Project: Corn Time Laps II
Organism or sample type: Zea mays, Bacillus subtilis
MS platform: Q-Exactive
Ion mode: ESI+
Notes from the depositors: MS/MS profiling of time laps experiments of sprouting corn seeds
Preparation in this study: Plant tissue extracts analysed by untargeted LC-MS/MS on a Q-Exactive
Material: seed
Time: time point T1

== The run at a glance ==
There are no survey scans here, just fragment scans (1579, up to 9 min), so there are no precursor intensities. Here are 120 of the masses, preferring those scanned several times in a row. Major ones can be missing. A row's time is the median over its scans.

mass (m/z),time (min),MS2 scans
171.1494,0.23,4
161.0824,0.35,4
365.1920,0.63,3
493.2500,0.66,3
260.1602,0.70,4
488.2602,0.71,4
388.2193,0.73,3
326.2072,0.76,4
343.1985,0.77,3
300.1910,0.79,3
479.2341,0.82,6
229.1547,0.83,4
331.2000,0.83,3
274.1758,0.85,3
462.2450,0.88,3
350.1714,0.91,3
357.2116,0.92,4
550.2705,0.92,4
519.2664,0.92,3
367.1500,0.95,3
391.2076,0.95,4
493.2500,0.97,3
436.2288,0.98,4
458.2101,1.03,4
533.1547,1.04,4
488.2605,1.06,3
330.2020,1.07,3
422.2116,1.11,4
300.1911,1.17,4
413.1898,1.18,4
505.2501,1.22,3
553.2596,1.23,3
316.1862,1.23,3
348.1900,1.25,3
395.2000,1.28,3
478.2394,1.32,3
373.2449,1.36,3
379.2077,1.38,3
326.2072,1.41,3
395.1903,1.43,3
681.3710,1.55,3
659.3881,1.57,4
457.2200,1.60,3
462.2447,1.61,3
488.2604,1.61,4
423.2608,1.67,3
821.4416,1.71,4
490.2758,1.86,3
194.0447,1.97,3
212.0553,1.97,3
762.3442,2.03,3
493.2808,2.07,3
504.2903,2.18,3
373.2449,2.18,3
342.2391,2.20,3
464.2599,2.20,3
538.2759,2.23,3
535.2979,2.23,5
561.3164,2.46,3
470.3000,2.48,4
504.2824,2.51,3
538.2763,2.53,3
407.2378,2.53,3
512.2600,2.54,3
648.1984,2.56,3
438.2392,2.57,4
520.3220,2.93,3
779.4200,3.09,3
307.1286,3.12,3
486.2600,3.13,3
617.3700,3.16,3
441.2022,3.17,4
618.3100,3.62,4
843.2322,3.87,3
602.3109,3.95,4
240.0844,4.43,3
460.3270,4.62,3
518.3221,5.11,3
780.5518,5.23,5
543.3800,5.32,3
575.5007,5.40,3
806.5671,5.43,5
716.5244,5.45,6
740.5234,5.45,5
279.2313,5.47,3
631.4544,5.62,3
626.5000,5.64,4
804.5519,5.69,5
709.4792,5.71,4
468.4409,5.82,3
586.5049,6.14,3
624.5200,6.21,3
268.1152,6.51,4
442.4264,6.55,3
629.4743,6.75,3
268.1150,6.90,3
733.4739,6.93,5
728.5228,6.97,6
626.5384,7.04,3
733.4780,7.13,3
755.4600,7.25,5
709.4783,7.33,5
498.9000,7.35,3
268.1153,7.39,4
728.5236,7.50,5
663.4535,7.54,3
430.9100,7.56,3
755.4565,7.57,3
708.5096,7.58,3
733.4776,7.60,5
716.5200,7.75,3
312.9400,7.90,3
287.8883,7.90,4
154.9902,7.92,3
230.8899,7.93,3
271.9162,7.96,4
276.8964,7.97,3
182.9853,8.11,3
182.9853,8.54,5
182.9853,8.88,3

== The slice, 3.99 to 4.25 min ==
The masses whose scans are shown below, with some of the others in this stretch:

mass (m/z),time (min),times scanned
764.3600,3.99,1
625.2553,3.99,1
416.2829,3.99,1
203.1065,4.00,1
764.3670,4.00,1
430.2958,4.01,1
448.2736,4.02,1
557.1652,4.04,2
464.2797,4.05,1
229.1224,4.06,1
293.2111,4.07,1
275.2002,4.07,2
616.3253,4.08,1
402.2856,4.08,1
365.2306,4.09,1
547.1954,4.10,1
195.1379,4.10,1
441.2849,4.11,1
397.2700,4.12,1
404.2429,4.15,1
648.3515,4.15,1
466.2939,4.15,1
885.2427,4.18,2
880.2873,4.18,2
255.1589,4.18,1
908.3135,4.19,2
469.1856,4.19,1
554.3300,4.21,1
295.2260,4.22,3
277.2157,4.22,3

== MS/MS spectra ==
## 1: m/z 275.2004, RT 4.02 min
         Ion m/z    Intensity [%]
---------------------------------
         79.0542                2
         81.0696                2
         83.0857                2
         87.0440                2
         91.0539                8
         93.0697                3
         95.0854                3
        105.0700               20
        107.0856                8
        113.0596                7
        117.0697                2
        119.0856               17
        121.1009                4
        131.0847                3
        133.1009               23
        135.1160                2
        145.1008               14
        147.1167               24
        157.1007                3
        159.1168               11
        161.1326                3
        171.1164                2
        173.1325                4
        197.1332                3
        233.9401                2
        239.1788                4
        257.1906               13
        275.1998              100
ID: Composition C18H27O2+; not identified further.
Peak assignments:
275.1998 C18H27O2+ (precursor)
257.1906 C18H25O+
239.1788 C18H23+
197.1332 C15H17+
173.1325 C13H17+
171.1164 C13H15+
161.1326 C12H17+
159.1168 C12H15+
157.1007 C12H13+
147.1167 C11H15+
145.1008 C11H13+
135.1160 C10H15+
133.1009 C10H13+
131.0847 C10H11+
121.1009 C9H13+
119.0856 C9H11+
117.0697 C9H9+
113.0596 C6H9O2+
107.0856 C8H11+
105.0700 C8H9+
95.0854 C7H11+
93.0697 C7H9+
91.0539 C7H7+
87.0440 C4H7O2+
83.0857 C6H11+
81.0696 C6H9+
79.0542 C6H7+

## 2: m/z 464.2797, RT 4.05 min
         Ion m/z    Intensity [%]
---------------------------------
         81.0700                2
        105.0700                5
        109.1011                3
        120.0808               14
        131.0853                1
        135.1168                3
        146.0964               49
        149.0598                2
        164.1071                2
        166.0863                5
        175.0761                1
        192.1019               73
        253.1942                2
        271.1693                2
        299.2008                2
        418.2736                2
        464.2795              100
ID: Best ion formula, uncertain: C29H38NO4+.
Peak assignments:
464.2795 C29H38NO4+ (precursor)
192.1019 C11H14NO2+
166.0863 C9H12NO2+
146.0964 C10H12N+
120.0808 C8H10N+
109.1011 C8H13+
105.0700 C8H9+
Structure candidates for C29H37NO4 [M+H]+, most likely first:
CC12CCC3c4ccc(OCCNC(Cc5ccccc5)C(=O)O)cc4CCC3C1CCC2O (in silico) 0.14
something else 0.86

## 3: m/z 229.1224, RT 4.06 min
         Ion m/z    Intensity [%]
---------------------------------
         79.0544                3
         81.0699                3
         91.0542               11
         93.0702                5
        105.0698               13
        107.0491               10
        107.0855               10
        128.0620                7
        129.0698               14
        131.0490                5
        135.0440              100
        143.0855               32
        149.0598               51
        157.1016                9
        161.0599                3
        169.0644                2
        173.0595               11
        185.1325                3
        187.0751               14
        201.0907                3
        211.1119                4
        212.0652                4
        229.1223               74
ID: Composition C15H17O2+; not identified further.
Peak assignments:
229.1223 C15H17O2+ (precursor)
187.0751 C12H11O2+
173.0595 C11H9O2+
157.1016 C12H13+
149.0598 C9H9O2+
143.0855 C11H11+
135.0440 C8H7O2+
131.0490 C9H7O+
129.0698 C10H9+
107.0855 C8H11+
107.0491 C7H7O+
105.0698 C8H9+
93.0702 C7H9+
91.0542 C7H7+

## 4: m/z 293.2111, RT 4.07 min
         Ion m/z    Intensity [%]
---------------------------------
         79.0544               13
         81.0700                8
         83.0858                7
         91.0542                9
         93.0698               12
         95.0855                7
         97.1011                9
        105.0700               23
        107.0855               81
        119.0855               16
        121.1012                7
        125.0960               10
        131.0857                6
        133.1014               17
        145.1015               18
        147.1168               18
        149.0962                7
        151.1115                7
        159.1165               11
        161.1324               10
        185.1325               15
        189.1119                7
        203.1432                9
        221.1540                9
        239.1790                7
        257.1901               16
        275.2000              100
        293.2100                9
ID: Composition C18H29O3+; not identified further.
Peak assignments:
293.2100 C18H29O3+ (precursor)
275.2000 C18H27O2+
257.1901 C18H25O+
239.1790 C18H23+
221.1540 C14H21O2+
203.1432 C14H19O+
161.1324 C12H17+
159.1165 C12H15+
151.1115 C10H15O+
149.0962 C10H13O+
147.1168 C11H15+
145.1015 C11H13+
133.1014 C10H13+
131.0857 C10H11+
125.0960 C8H13O+
121.1012 C9H13+
119.0855 C9H11+
107.0855 C8H11+
105.0700 C8H9+
97.1011 C7H13+
95.0855 C7H11+
93.0698 C7H9+
91.0542 C7H7+
83.0858 C6H11+
81.0700 C6H9+
79.0544 C6H7+

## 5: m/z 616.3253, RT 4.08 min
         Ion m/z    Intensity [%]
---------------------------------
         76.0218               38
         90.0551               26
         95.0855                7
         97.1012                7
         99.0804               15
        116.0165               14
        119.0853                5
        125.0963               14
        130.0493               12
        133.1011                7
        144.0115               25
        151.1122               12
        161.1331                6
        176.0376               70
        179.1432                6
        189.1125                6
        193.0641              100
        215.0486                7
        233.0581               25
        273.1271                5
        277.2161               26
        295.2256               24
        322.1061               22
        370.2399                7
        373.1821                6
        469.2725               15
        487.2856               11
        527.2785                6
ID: Best ion formula, uncertain: C29H50N3O9S+. This ion alone may not settle the call.
Peak assignments:
527.2785 C26H43N2O7S+
487.2856 C24H43N2O6S+
469.2725 C24H41N2O5S+
370.2399 C20H36NO3S+
277.2161 C18H29O2+
189.1125 C9H17O4+
179.1432 C12H19O+
176.0376 C6H10NO3S+
161.1331 C12H17+
151.1122 C10H15O+
144.0115 C5H6NO2S+
133.1011 C10H13+
130.0493 C5H8NO3+
125.0963 C8H13O+
119.0853 C9H11+
116.0165 C4H6NOS+
99.0804 C6H11O+
97.1012 C7H13+
95.0855 C7H11+
90.0551 C3H8NO2+
76.0218 C2H6NS+

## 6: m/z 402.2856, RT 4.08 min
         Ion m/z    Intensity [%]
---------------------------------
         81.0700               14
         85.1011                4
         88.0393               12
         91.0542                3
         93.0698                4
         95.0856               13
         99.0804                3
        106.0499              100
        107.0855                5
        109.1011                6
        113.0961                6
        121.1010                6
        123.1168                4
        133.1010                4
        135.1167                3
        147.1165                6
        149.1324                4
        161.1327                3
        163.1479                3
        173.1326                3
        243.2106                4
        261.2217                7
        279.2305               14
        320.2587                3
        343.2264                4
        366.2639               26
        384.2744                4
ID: Likely formula C21H39NO6 ([M+H]+, ion C21H40NO6+). Class: Carboxylic acids and derivatives.
Peak assignments:
384.2744 C21H38NO5+
366.2639 C21H36NO4+
279.2305 C18H31O2+
261.2217 C18H29O+
147.1165 C11H15+
133.1010 C10H13+
121.1010 C9H13+
113.0961 C7H13O+
109.1011 C8H13+
107.0855 C8H11+
106.0499 C3H8NO3+
95.0856 C7H11+
88.0393 C3H6NO2+
85.1011 C6H13+
81.0700 C6H9+

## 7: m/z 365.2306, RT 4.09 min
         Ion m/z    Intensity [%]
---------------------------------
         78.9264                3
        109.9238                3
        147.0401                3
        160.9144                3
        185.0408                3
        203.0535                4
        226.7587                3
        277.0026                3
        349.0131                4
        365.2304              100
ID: Best ion formula, uncertain: C19H34NaO5+. This ion alone may not settle the call.

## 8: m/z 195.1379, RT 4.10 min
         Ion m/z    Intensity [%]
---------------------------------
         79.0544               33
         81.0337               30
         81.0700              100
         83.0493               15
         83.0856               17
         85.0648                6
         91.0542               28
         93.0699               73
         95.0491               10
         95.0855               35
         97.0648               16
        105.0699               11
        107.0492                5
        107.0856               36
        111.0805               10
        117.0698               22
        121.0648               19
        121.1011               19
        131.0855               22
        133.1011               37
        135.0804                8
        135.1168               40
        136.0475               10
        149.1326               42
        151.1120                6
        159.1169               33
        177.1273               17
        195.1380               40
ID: Composition C12H19O2+; not identified further.
Peak assignments:
195.1380 C12H19O2+ (precursor)
177.1273 C12H17O+
159.1169 C12H15+
151.1120 C10H15O+
149.1326 C11H17+
135.1168 C10H15+
135.0804 C9H11O+
133.1011 C10H13+
131.0855 C10H11+
121.1011 C9H13+
121.0648 C8H9O+
117.0698 C9H9+
111.0805 C7H11O+
107.0856 C8H11+
107.0492 C7H7O+
105.0699 C8H9+
97.0648 C6H9O+
95.0855 C7H11+
95.0491 C6H7O+
93.0699 C7H9+
91.0542 C7H7+
85.0648 C5H9O+
83.0856 C6H11+
83.0493 C5H7O+
81.0700 C6H9+
81.0337 C5H5O+
79.0544 C6H7+

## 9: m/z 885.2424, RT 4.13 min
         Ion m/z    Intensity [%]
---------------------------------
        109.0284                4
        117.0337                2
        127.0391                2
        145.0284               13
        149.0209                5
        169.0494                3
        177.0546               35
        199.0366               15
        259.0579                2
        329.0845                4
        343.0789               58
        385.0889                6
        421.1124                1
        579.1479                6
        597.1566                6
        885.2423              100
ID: Tentatively COc1cc(C=CC(=O)OCC2OC(COC(C)=O)(OC3OC(COC(C)=O)C(O)C(OC(C)=O)C3OC(C)=O)C(OC(=O)C=Cc3ccc(O)c(OC)c3)C2O)ccc1O or a related isomer (C40H46O21, [M+Na]+). Class: Carboxylic acids and derivatives.
Peak assignments:
885.2423 C40H46NaO21+ (precursor)
597.1566 C28H30NaO13+
385.0889 C18H18NaO8+
343.0789 C16H16NaO7+
329.0845 C12H18NaO9+
199.0366 C10H8NaO3+
177.0546 C10H9O3+
169.0494 C8H9O4+
149.0209 C6H6NaO3+
145.0284 C9H5O2+
109.0284 C6H5O2+

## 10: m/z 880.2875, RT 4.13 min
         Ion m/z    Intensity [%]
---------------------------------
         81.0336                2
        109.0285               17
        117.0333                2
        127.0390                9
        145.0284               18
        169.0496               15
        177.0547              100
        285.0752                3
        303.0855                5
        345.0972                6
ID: Elutes with scan 9, and the two masses fit one molecule, C40H46O21, as [M+Na]+ there and [M+NH4]+ here. Tentatively COc1cc(C=CC(=O)OCC2OC(COC(C)=O)(OC3OC(COC(C)=O)C(O)C(OC(C)=O)C3OC(C)=O)C(OC(=O)C=Cc3ccc(O)c(OC)c3)C2O)ccc1O or a related isomer (C40H46O21, [M+NH4]+). Class: Carboxylic acids and derivatives.
Peak assignments:
345.0972 C18H17O7+
303.0855 C16H15O6+
177.0547 C10H9O3+
169.0496 C8H9O4+
145.0284 C9H5O2+
127.0390 C6H7O3+
109.0285 C6H5O2+

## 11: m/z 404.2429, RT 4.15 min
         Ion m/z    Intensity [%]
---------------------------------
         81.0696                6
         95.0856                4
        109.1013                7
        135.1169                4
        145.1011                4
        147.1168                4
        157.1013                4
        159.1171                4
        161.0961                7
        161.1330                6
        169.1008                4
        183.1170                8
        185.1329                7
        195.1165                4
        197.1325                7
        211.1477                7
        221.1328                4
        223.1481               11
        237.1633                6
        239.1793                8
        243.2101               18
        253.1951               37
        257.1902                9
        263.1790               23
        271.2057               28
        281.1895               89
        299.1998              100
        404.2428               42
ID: Composition C23H34NO5+; not identified further.
Peak assignments:
404.2428 C23H34NO5+ (precursor)
299.1998 C20H27O2+
281.1895 C20H25O+
271.2057 C19H27O+
263.1790 C20H23+
257.1902 C18H25O+
253.1951 C19H25+
243.2101 C18H27+
239.1793 C18H23+
237.1633 C18H21+
223.1481 C17H19+
221.1328 C17H17+
211.1477 C16H19+
197.1325 C15H17+
185.1329 C14H17+
183.1170 C14H15+
161.1330 C12H17+
161.0961 C11H13O+
147.1168 C11H15+
145.1011 C11H13+
109.1013 C8H13+
95.0856 C7H11+
81.0696 C6H9+

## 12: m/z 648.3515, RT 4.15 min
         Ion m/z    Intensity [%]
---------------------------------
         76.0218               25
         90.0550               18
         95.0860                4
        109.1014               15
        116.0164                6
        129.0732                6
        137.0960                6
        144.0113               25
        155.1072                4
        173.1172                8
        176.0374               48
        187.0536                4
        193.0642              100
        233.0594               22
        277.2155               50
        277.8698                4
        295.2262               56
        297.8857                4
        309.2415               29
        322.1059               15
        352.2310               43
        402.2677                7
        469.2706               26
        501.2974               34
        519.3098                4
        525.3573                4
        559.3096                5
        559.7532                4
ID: Best ion formula, uncertain: C30H54N3O10S+.
Peak assignments:
402.2677 C21H40NO4S+
352.2310 C20H34NO2S+
309.2415 C19H33O3+
295.2262 C18H31O3+
277.2155 C18H29O2+
176.0374 C6H10NO3S+
173.1172 C9H17O3+
155.1072 C9H15O2+
144.0113 C5H6NO2S+
137.0960 C9H13O+
129.0732 C7H13S+
116.0164 C4H6NOS+
109.1014 C8H13+
95.0860 C7H11+
90.0550 C3H8NO2+
76.0218 C2H6NS+

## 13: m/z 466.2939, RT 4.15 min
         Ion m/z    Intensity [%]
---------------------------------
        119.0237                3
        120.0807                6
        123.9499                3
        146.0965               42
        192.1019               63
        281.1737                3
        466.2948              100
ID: Small ions: 146.0965 C10H12N+, 120.0807 C8H10N+. Ranked ion formulas (unconfirmed): C29H40NO4+ 0.36.

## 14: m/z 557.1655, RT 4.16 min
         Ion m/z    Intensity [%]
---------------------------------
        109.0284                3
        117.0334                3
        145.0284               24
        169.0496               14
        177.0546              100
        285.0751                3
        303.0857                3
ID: Composition C28H29O12+; not identified further. Class: Cinnamic acids and derivatives.
Peak assignments:
177.0546 C10H9O3+
169.0496 C8H9O4+
145.0284 C9H5O2+

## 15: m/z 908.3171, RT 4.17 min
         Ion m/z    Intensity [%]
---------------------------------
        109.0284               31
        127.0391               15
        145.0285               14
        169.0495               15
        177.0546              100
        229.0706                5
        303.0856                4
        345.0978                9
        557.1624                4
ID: Likely formula C42H50O21 ([M+NH4]+, ion C42H54NO21+). Class: Carboxylic acids and derivatives.
Peak assignments:
345.0978 C18H17O7+
303.0856 C16H15O6+
229.0706 C10H13O6+
177.0546 C10H9O3+
169.0495 C8H9O4+
145.0285 C9H5O2+
127.0391 C6H7O3+
109.0284 C6H5O2+

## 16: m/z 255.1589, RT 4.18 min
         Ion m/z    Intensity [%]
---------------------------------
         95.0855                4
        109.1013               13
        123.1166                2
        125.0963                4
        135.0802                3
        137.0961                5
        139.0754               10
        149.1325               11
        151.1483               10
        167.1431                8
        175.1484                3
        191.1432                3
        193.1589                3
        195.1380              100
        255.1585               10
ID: Composition C14H23O4+; not identified further.
Peak assignments:
255.1585 C14H23O4+ (precursor)
195.1380 C12H19O2+
167.1431 C11H19O+
151.1483 C11H19+
149.1325 C11H17+
139.0754 C8H11O2+
137.0961 C9H13O+
125.0963 C8H13O+
109.1013 C8H13+
95.0855 C7H11+

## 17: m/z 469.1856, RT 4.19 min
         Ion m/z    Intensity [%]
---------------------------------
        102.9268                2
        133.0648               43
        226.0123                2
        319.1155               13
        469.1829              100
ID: Best ion formula, uncertain: C24H30NaO8+.
Peak assignments:
469.1829 C24H30NaO8+ (precursor)
319.1155 C15H20NaO6+
133.0648 C9H9O+

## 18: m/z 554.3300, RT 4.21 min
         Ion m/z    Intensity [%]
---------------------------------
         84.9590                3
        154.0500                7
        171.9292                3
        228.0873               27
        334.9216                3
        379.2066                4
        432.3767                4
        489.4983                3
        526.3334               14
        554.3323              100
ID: Mass differences fit CO to 526.3334. Small ions: 154.0500 C7H8NO3+.

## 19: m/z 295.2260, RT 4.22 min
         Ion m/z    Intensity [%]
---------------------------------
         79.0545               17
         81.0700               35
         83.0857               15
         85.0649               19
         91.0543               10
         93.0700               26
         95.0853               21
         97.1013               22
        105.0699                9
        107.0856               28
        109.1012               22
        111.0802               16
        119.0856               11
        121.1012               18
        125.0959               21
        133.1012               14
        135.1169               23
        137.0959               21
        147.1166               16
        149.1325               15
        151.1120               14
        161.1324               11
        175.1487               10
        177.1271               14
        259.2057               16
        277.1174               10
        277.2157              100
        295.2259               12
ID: Composition C18H31O3+; not identified further. Class: Fatty Acyls.
Peak assignments:
295.2259 C18H31O3+ (precursor)
277.2157 C18H29O2+
259.2057 C18H27O+
177.1271 C12H17O+
175.1487 C13H19+
161.1324 C12H17+
151.1120 C10H15O+
149.1325 C11H17+
147.1166 C11H15+
137.0959 C9H13O+
135.1169 C10H15+
133.1012 C10H13+
125.0959 C8H13O+
121.1012 C9H13+
119.0856 C9H11+
111.0802 C7H11O+
109.1012 C8H13+
107.0856 C8H11+
105.0699 C8H9+
97.1013 C7H13+
95.0853 C7H11+
93.0700 C7H9+
91.0543 C7H7+
85.0649 C5H9O+
83.0857 C6H11+
81.0700 C6H9+
79.0545 C6H7+

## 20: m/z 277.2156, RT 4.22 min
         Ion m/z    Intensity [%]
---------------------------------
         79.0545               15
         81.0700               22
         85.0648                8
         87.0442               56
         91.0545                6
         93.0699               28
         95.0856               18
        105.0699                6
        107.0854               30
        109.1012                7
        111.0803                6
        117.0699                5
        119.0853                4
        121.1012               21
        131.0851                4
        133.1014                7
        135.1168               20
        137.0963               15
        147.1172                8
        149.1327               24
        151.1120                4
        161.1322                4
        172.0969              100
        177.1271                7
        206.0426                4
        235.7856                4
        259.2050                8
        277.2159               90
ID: Composition C18H29O2+; not identified further.
Peak assignments:
277.2159 C18H29O2+ (precursor)
259.2050 C18H27O+
177.1271 C12H17O+
161.1322 C12H17+
151.1120 C10H15O+
149.1327 C11H17+
147.1172 C11H15+
137.0963 C9H13O+
135.1168 C10H15+
133.1014 C10H13+
131.0851 C10H11+
121.1012 C9H13+
119.0853 C9H11+
117.0699 C9H9+
111.0803 C7H11O+
109.1012 C8H13+
107.0854 C8H11+
105.0699 C8H9+
95.0856 C7H11+
93.0699 C7H9+
91.0545 C7H7+
87.0442 C4H7O2+
85.0648 C5H9O+
81.0700 C6H9+
79.0545 C6H7+

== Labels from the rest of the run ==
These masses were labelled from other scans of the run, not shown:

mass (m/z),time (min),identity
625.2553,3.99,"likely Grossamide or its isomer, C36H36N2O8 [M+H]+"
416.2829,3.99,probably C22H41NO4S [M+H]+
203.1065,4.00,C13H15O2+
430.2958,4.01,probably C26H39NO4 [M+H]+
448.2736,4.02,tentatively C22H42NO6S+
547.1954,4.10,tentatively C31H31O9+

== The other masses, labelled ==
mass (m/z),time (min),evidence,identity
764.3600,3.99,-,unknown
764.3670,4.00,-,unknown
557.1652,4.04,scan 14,C28H29O12+
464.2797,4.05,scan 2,tentatively C29H38NO4+
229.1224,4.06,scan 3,C15H17O2+
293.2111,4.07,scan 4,C18H29O3+
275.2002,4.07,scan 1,C18H27O2+
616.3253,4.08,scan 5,tentatively C29H50N3O9S+
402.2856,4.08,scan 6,probably C21H39NO6 [M+H]+
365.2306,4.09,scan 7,tentatively C19H34NaO5+
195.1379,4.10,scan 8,C12H19O2+
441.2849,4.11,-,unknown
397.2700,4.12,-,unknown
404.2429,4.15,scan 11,C23H34NO5+
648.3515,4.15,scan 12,tentatively C30H54N3O10S+
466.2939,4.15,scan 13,unknown
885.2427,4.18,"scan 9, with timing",probably [M+Na]+ of the molecule that gives 880.2873 (C40H46O21)
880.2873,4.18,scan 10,"tentatively COc1cc(C=CC(=O)OCC2OC(COC(C)=O)(OC3OC(COC(C)=O)C(O)C(OC(C)=O)C3OC(C)=O)C(OC(=O)C=Cc3ccc(O)c(OC)c3)C2O)ccc1O or an isomer, C40H46O21 [M+NH4]+"
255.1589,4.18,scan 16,C14H23O4+
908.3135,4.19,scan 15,probably C42H50O21 [M+NH4]+
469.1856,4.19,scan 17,tentatively C24H30NaO8+
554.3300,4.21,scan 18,unknown
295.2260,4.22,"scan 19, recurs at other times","C18H31O3+ (perhaps background, or a peak's tail)"
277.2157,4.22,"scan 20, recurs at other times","C18H29O2+ (perhaps background, or a peak's tail)"

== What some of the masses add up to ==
- At 4.18 min, 2 masses probably come from one molecule, tentatively COc1cc(C=CC(=O)OCC2OC(COC(C)=O)(OC3OC(COC(C)=O)C(O)C(OC(C)=O)C3OC(C)=O)C(OC(=O)C=Cc3ccc(O)c(OC)c3)C2O)ccc1O or an isomer (C40H46O21): 880.2873 [M+NH4]+ and 885.2427 [M+Na]+.